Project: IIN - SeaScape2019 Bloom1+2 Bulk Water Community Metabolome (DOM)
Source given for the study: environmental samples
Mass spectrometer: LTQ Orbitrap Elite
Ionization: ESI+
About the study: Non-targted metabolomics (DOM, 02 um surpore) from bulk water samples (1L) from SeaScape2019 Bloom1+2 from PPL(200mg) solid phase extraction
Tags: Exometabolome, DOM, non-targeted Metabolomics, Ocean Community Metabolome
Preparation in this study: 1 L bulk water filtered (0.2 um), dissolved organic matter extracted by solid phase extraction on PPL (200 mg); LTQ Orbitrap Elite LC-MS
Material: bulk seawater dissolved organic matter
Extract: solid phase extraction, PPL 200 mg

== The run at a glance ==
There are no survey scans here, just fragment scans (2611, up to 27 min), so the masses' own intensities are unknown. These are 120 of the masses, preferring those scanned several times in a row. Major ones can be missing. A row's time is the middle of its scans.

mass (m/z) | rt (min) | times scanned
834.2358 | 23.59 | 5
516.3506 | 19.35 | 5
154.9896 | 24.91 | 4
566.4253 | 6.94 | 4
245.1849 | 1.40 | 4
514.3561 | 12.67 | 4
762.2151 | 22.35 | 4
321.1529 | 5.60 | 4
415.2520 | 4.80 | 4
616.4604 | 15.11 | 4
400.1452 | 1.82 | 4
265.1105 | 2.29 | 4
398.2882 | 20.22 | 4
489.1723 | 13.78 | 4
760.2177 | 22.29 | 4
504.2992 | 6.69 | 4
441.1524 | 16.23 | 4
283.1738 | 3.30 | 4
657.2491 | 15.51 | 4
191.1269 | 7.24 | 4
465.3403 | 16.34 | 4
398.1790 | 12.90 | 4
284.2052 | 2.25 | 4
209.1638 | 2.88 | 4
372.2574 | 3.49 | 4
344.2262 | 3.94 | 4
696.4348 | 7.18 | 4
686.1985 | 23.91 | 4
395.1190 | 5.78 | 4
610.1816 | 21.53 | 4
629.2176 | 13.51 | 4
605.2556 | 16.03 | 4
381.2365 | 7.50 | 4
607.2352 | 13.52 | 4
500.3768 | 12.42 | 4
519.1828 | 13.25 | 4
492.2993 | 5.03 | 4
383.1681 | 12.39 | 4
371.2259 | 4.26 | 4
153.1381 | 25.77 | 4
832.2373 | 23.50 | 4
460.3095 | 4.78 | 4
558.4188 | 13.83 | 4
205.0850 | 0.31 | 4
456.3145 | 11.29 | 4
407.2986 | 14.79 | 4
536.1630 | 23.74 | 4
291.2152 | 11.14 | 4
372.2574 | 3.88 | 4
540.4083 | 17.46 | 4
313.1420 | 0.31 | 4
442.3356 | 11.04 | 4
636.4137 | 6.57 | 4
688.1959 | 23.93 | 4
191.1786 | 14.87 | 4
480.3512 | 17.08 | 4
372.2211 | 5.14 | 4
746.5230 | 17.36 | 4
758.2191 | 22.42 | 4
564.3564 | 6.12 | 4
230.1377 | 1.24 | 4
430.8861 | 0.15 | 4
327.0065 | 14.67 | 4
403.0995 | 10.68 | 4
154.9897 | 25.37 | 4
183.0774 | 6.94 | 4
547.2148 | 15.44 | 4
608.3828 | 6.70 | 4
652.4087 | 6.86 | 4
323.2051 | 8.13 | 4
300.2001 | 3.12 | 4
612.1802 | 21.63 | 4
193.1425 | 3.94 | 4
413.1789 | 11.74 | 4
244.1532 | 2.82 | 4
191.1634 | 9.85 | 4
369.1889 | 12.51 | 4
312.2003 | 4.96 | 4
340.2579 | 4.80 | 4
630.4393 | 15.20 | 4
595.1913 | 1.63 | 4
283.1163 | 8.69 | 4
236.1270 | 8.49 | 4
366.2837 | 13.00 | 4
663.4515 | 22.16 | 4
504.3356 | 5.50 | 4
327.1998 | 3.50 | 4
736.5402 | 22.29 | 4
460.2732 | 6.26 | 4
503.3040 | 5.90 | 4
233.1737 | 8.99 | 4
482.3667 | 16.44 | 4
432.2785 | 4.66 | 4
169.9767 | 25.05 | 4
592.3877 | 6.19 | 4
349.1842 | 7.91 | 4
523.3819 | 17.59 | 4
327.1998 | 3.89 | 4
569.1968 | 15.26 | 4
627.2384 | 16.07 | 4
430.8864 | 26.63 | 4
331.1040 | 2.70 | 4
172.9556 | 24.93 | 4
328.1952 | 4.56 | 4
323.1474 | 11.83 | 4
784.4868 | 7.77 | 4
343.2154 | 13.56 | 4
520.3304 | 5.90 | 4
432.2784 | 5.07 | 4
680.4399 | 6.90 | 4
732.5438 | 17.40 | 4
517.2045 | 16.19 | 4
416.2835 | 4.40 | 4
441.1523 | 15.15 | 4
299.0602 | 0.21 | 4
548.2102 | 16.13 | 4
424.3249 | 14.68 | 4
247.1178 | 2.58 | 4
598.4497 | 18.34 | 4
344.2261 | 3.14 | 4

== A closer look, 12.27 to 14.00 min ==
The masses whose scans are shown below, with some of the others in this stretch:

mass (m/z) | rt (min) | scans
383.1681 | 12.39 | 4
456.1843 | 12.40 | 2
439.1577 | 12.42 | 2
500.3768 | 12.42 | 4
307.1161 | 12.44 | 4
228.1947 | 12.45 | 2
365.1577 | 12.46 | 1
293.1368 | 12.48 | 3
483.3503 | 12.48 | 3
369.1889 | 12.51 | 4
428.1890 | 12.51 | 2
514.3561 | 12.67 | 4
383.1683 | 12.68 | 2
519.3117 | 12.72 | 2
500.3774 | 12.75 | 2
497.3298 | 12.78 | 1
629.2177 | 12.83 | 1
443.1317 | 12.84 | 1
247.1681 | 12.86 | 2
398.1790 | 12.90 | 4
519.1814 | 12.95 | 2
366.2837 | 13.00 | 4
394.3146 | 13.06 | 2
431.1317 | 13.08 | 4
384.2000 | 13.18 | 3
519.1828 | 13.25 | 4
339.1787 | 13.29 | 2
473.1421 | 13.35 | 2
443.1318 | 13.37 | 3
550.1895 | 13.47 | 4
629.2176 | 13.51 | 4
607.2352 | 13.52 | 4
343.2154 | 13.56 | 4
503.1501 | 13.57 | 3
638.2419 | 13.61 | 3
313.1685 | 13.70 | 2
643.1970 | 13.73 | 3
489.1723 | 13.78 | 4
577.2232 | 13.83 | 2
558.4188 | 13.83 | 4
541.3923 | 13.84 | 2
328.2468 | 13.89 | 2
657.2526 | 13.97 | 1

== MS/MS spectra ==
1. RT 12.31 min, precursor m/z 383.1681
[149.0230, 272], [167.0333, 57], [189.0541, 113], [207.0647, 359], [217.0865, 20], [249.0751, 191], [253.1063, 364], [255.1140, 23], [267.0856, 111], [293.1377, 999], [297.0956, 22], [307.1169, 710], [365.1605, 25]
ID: Ion C19H27O8+, likely [M+H]+ of C19H26O8; structure open.
Fragment ions:
  m/z 149.0230 C8H5O3+
  m/z 167.0333 C8H7O4+
  m/z 189.0541 C11H9O3+
  m/z 207.0647 C11H11O4+
  m/z 249.0751 C13H13O5+
  m/z 253.1063 C13H17O5+
  m/z 267.0856 C13H15O6+
  m/z 293.1377 C16H21O5+
  m/z 307.1169 C16H19O6+

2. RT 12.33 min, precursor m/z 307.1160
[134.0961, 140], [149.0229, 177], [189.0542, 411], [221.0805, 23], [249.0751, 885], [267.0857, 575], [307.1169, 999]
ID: Best ion formula, uncertain: C16H19O6+.
Fragment ions:
  m/z 149.0229 C8H5O3+
  m/z 189.0542 C11H9O3+
  m/z 249.0751 C13H13O5+
  m/z 267.0857 C13H15O6+
  m/z 307.1169 precursor

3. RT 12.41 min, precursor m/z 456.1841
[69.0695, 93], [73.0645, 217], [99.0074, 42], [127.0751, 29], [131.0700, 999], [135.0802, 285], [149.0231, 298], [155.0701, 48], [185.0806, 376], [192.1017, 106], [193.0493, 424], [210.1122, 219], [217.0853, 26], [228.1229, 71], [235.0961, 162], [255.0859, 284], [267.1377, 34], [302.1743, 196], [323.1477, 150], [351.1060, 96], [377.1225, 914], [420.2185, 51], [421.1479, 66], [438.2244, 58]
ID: Composition C21H30NO10+; not identified further.
Fragment ions:
  m/z 69.0695 C5H9+
  m/z 73.0645 C4H9O+
  m/z 99.0074 C4H3O3+
  m/z 131.0700 C6H11O3+
  m/z 135.0802 C9H11O+
  m/z 149.0231 C8H5O3+
  m/z 155.0701 C8H11O3+
  m/z 185.0806 C9H13O4+
  m/z 192.1017 C11H14NO2+
  m/z 193.0493 C10H9O4+
  m/z 210.1122 C11H16NO3+
  m/z 228.1229 C11H18NO4+
  m/z 235.0961 C13H15O4+
  m/z 255.0859 C12H15O6+
  m/z 302.1743 C18H24NO3+
  m/z 323.1477 C17H23O6+
  m/z 351.1060 C17H19O8+
  m/z 377.1225 C19H21O8+
  m/z 421.1479 C21H25O9+

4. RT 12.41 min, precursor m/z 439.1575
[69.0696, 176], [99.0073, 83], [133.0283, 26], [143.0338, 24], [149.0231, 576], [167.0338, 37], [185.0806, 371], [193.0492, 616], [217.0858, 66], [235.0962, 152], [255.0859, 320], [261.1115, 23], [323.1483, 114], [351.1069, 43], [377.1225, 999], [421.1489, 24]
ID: Composition C21H27O10+; not identified further.
Fragment ions:
  m/z 69.0696 C5H9+
  m/z 99.0073 C4H3O3+
  m/z 149.0231 C8H5O3+
  m/z 185.0806 C9H13O4+
  m/z 193.0492 C10H9O4+
  m/z 217.0858 C13H13O3+
  m/z 235.0962 C13H15O4+
  m/z 255.0859 C12H15O6+
  m/z 323.1483 C17H23O6+
  m/z 351.1069 C17H19O8+
  m/z 377.1225 C19H21O8+

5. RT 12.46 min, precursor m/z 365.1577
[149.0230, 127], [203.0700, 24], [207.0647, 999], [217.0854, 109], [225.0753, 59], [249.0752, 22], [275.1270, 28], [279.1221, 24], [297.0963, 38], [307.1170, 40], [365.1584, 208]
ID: Appears at about the same time as scan 1, and together they fit one molecule, C19H26O8, as [M+H]+ there and [M+H-H2O]+ here. The ion is then C19H25O7+.
Fragment ions:
  m/z 149.0230 C8H5O3+
  m/z 207.0647 C11H11O4+
  m/z 217.0854 C13H13O3+
  m/z 225.0753 C11H13O5+
  m/z 365.1584 precursor

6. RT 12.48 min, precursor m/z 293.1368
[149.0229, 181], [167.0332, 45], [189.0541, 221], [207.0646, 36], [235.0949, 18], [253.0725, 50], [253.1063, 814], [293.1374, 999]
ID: Best ion formula, uncertain: C16H21O5+.
Fragment ions:
  m/z 149.0229 C8H5O3+
  m/z 167.0332 C8H7O4+
  m/z 189.0541 C11H9O3+
  m/z 207.0646 C11H11O4+
  m/z 253.1063 C13H17O5+
  m/z 293.1374 precursor

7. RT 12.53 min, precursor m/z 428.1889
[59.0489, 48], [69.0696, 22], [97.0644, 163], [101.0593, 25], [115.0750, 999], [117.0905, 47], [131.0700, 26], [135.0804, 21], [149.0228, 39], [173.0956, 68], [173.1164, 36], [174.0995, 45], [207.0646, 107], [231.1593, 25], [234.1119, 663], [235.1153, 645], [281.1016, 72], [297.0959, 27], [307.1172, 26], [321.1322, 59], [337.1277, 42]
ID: Low-mass fragments fit 115.0750 C6H11O2+, 97.0644 C6H9O+. Formula: undetermined. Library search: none.

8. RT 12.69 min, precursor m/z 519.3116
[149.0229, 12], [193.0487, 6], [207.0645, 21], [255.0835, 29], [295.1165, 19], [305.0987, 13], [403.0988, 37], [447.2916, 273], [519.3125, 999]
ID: Ion C24H48NaO10+, likely [M+Na]+ of C24H48O10; structure open.
Structure candidates for C24H48O10 [M+Na]+, most likely first:
  CC(O)COC(C)COC(C)COC(C)COC(C)COC(C)COC(C)COCCC(=O)O 0.22
  CC(O)COC(C)COC(C)COC(C)COC(C)COC(C)COC(C)COC(C)C(=O)O (in silico) 0.04
  CCCCCCCOCCOCCOCCOCCOCCOCCOCCOCCC(=O)O 0.03
  CC(CO)OCC(C)OCC(C)OCC(C)OCC(C)OCC(C)OCC(C)OCCC(=O)O (in silico) 0.03
  something else 0.68
Fragment ions:
  m/z 149.0229 C8H5O3+
  m/z 207.0645 C11H11O4+
  m/z 447.2916 C21H44NaO8+
  m/z 519.3125 precursor

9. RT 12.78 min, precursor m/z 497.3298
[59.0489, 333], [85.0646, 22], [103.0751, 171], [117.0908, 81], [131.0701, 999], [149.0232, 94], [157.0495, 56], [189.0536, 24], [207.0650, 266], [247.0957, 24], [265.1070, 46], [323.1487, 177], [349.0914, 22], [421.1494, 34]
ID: Appears at about the same time as scan 8, and together they fit one molecule, C24H48O10, as [M+Na]+ there and [M+H]+ here. That would make the ion C24H49O10+.
Fragment ions:
  m/z 59.0489 C3H7O+
  m/z 103.0751 C5H11O2+
  m/z 117.0908 C6H13O2+
  m/z 131.0701 C6H11O3+
  m/z 149.0232 C8H5O3+
  m/z 157.0495 C7H9O4+
  m/z 207.0650 C11H11O4+
  m/z 265.1070 C14H17O5+

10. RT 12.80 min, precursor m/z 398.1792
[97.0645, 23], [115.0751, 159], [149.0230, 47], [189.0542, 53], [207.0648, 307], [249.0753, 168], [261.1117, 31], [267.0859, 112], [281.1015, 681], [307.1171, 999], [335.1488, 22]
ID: Ion C19H28NO8+, likely [M+NH4]+ of C19H24O8; structure open.
Fragment ions:
  m/z 115.0751 C6H11O2+
  m/z 149.0230 C8H5O3+
  m/z 189.0542 C11H9O3+
  m/z 207.0648 C11H11O4+
  m/z 249.0753 C13H13O5+
  m/z 267.0859 C13H15O6+
  m/z 281.1015 C14H17O6+
  m/z 307.1171 C16H19O6+

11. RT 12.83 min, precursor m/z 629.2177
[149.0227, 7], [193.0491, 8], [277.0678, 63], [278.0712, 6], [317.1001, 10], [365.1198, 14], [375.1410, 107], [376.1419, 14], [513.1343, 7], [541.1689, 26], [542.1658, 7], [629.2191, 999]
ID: Ion C30H38NaO13+, likely [M+Na]+ of C30H38O13; structure open.
Fragment ions:
  m/z 149.0227 C8H5O3+
  m/z 193.0491 C10H9O4+
  m/z 277.0678 C12H14NaO6+
  m/z 365.1198 C16H22NaO8+
  m/z 375.1410 C18H24NaO7+
  m/z 513.1343 C24H26NaO11+
  m/z 541.1689 C28H29O11+
  m/z 629.2191 precursor

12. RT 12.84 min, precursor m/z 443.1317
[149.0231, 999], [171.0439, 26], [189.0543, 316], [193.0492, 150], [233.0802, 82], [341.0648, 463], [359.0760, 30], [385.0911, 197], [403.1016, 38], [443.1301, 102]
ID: Best ion formula, uncertain: C23H23O9+.
Fragment ions:
  m/z 149.0231 C8H5O3+
  m/z 189.0543 C11H9O3+
  m/z 193.0492 C10H9O4+
  m/z 233.0802 C13H13O4+
  m/z 341.0648 C18H13O7+
  m/z 385.0911 C20H17O8+
  m/z 443.1301 precursor

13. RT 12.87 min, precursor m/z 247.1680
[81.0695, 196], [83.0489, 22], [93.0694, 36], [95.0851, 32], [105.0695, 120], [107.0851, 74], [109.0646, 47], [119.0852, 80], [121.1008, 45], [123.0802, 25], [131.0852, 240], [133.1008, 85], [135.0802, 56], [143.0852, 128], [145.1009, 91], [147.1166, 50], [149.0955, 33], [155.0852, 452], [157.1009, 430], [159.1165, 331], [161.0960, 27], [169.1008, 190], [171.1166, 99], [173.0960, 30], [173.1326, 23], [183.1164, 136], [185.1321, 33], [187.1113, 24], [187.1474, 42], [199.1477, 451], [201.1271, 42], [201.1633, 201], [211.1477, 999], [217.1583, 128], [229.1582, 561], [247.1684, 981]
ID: Composition C16H23O2+; not identified further.
Fragment ions:
  m/z 81.0695 C6H9+
  m/z 105.0695 C8H9+
  m/z 107.0851 C8H11+
  m/z 109.0646 C7H9O+
  m/z 119.0852 C9H11+
  m/z 121.1008 C9H13+
  m/z 131.0852 C10H11+
  m/z 133.1008 C10H13+
  m/z 135.0802 C9H11O+
  m/z 143.0852 C11H11+
  m/z 145.1009 C11H13+
  m/z 147.1166 C11H15+
  m/z 157.1009 C12H13+
  m/z 159.1165 C12H15+
  m/z 169.1008 C13H13+
  m/z 171.1166 C13H15+
  m/z 183.1164 C14H15+
  m/z 187.1474 C14H19+
  m/z 199.1477 C15H19+
  m/z 201.1271 C14H17O+
  m/z 201.1633 C15H21+
  m/z 211.1477 C16H19+
  m/z 217.1583 C15H21O+
  m/z 229.1582 C16H21O+
  m/z 247.1684 precursor

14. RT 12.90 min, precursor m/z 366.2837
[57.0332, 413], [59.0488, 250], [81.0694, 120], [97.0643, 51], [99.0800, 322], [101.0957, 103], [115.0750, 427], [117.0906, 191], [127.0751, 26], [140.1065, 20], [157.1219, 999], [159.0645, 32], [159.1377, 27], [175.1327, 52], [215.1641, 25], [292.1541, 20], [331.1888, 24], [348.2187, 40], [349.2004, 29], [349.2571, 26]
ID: Ion C18H40NO6+, likely [M+NH4]+ of C18H36O6; structure open.
Structure candidates for C18H36O6 [M+NH4]+, most likely first:
  C=CCOCC(C)OCC(C)OCC(C)OCC(C)OCC(C)O 0.38
  C=CCOC(C)COC(C)COC(C)COC(C)COC(C)CO 0.17
  CC1COC(C)COC(C)COC(C)COC(C)COC(C)CO1 0.16
  something else 0.29
Fragment ions:
  m/z 57.0332 C3H5O+
  m/z 59.0488 C3H7O+
  m/z 81.0694 C6H9+
  m/z 97.0643 C6H9O+
  m/z 99.0800 C6H11O+
  m/z 101.0957 C6H13O+
  m/z 115.0750 C6H11O2+
  m/z 117.0906 C6H13O2+
  m/z 157.1219 C9H17O2+
  m/z 175.1327 C9H19O3+

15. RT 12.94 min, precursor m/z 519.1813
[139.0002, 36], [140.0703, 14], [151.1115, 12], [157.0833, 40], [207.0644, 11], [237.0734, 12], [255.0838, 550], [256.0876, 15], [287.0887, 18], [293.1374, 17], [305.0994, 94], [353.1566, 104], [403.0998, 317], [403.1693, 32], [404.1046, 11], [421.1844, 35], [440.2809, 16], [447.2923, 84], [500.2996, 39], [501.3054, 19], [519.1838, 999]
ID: Ion C24H32NaO11+, likely [M+Na]+ of C24H32O11; structure open. Likely class: Carboxylic acids and derivatives.
Fragment ions:
  m/z 139.0002 C4H4NaO4+
  m/z 157.0833 C6H14NaO3+
  m/z 255.0838 C10H16NaO6+
  m/z 305.0994 C14H18NaO6+
  m/z 353.1566 C16H26NaO7+
  m/z 403.0998 C18H20NaO9+
  m/z 421.1844 C22H29O8+
  m/z 519.1838 precursor

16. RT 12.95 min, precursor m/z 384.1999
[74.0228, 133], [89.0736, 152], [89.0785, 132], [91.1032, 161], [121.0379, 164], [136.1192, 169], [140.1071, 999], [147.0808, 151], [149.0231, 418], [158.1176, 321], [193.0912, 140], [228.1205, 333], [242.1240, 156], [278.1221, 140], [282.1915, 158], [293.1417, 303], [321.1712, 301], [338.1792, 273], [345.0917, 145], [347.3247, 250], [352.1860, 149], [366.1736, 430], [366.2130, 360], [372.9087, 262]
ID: Low-mass fragments fit 158.1176 C8H16NO2+, 140.1071 C8H14NO+. Formula: undetermined. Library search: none.

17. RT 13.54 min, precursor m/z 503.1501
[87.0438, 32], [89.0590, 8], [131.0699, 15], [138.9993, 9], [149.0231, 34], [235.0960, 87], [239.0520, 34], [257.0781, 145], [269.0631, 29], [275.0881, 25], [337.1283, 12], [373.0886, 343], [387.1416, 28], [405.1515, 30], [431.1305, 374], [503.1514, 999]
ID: Best ion formula, uncertain: C23H28NaO11+.
Fragment ions:
  m/z 87.0438 C4H7O2+
  m/z 149.0231 C8H5O3+
  m/z 235.0960 C13H15O4+
  m/z 239.0520 C9H12NaO6+
  m/z 257.0781 C13H14NaO4+
  m/z 269.0631 C10H14NaO7+
  m/z 275.0881 C13H16NaO5+
  m/z 373.0886 C17H18NaO8+
  m/z 387.1416 C19H24NaO7+
  m/z 405.1515 C19H26NaO8+
  m/z 431.1305 C20H24NaO9+
  m/z 503.1514 precursor

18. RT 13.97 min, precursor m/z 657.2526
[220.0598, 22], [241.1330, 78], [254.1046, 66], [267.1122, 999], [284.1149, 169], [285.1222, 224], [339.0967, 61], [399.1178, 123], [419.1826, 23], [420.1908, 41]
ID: Best ion formula, uncertain: C35H37N4O9+. Likely class: Tetrapyrroles and derivatives.
Fragment ions:
  m/z 241.1330 C15H17N2O+
  m/z 267.1122 C16H15N2O2+
  m/z 284.1149 C16H16N2O3+•
  m/z 285.1222 C16H17N2O3+
  m/z 339.0967 C18H15N2O5+
  m/z 399.1178 C20H19N2O7+
  m/z 420.1908 C24H26N3O4+

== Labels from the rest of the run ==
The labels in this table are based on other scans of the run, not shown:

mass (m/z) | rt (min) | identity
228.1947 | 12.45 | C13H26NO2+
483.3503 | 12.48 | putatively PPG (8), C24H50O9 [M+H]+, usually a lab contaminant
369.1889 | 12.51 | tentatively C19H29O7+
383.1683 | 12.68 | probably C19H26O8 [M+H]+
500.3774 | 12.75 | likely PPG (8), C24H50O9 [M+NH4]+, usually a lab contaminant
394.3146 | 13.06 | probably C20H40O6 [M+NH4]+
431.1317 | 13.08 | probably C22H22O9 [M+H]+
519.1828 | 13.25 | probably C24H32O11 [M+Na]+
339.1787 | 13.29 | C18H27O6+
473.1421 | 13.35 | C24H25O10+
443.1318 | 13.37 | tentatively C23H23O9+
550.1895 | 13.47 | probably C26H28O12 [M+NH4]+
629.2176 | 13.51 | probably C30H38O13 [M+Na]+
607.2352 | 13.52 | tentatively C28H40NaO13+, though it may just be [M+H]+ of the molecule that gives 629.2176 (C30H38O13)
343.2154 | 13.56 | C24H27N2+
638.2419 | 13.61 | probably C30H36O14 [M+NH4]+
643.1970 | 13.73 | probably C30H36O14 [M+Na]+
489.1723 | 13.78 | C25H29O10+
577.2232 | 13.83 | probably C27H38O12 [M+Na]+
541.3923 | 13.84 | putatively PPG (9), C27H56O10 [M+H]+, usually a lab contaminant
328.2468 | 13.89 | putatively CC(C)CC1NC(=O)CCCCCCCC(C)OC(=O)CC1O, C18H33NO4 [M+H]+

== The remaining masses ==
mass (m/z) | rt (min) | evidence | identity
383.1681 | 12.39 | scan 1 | probably C19H26O8 [M+H]+
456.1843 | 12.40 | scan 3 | C21H30NO10+
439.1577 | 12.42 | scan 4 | C21H27O10+
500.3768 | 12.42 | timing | probably [M+NH4]+ of the molecule that gives 483.3503 (putatively PPG (8)), usually a lab contaminant
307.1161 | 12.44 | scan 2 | tentatively C16H19O6+
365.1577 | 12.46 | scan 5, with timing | probably [M+H-H2O]+ of the molecule that gives 383.1681 (C19H26O8)
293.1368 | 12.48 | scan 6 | tentatively C16H21O5+
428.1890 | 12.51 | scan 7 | not assigned
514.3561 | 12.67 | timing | probably [M+NH4]+ of the molecule that gives 519.3117 (C24H48O10)
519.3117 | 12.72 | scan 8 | probably C24H48O10 [M+Na]+
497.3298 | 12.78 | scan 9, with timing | probably [M+H]+ of the molecule that gives 519.3117 (C24H48O10)
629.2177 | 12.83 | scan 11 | probably C30H38O13 [M+Na]+
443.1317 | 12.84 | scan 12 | tentatively C23H23O9+
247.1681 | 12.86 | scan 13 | C16H23O2+
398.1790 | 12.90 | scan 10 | probably C19H24O8 [M+NH4]+
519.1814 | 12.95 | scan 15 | probably C24H32O11 [M+Na]+
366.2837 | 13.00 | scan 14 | probably C18H36O6 [M+NH4]+
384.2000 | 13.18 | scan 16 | not assigned
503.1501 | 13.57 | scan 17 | tentatively C23H28NaO11+
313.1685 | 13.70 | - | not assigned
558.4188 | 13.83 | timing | probably [M+NH4]+ of the molecule that gives 541.3923 (putatively PPG (9)), usually a lab contaminant
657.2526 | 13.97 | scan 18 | tentatively C35H37N4O9+

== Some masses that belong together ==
- At 12.39 min, 2 masses probably come from one molecule, C19H26O8: 383.1681 [M+H]+ and 365.1577 [M+H-H2O]+.
- At 12.48 min, 2 masses probably come from one molecule, putatively PPG (8) (C24H50O9), usually a lab contaminant: 483.3503 [M+H]+ and 500.3768 [M+NH4]+.
- At 12.72 min, 3 masses probably come from one molecule, C24H48O10: 519.3117 [M+Na]+, 497.3298 [M+H]+ and 514.3561 [M+NH4]+.
- At 13.84 min, 2 masses probably come from one molecule, putatively PPG (9) (C27H56O10), usually a lab contaminant: 541.3923 [M+H]+ and 558.4188 [M+NH4]+.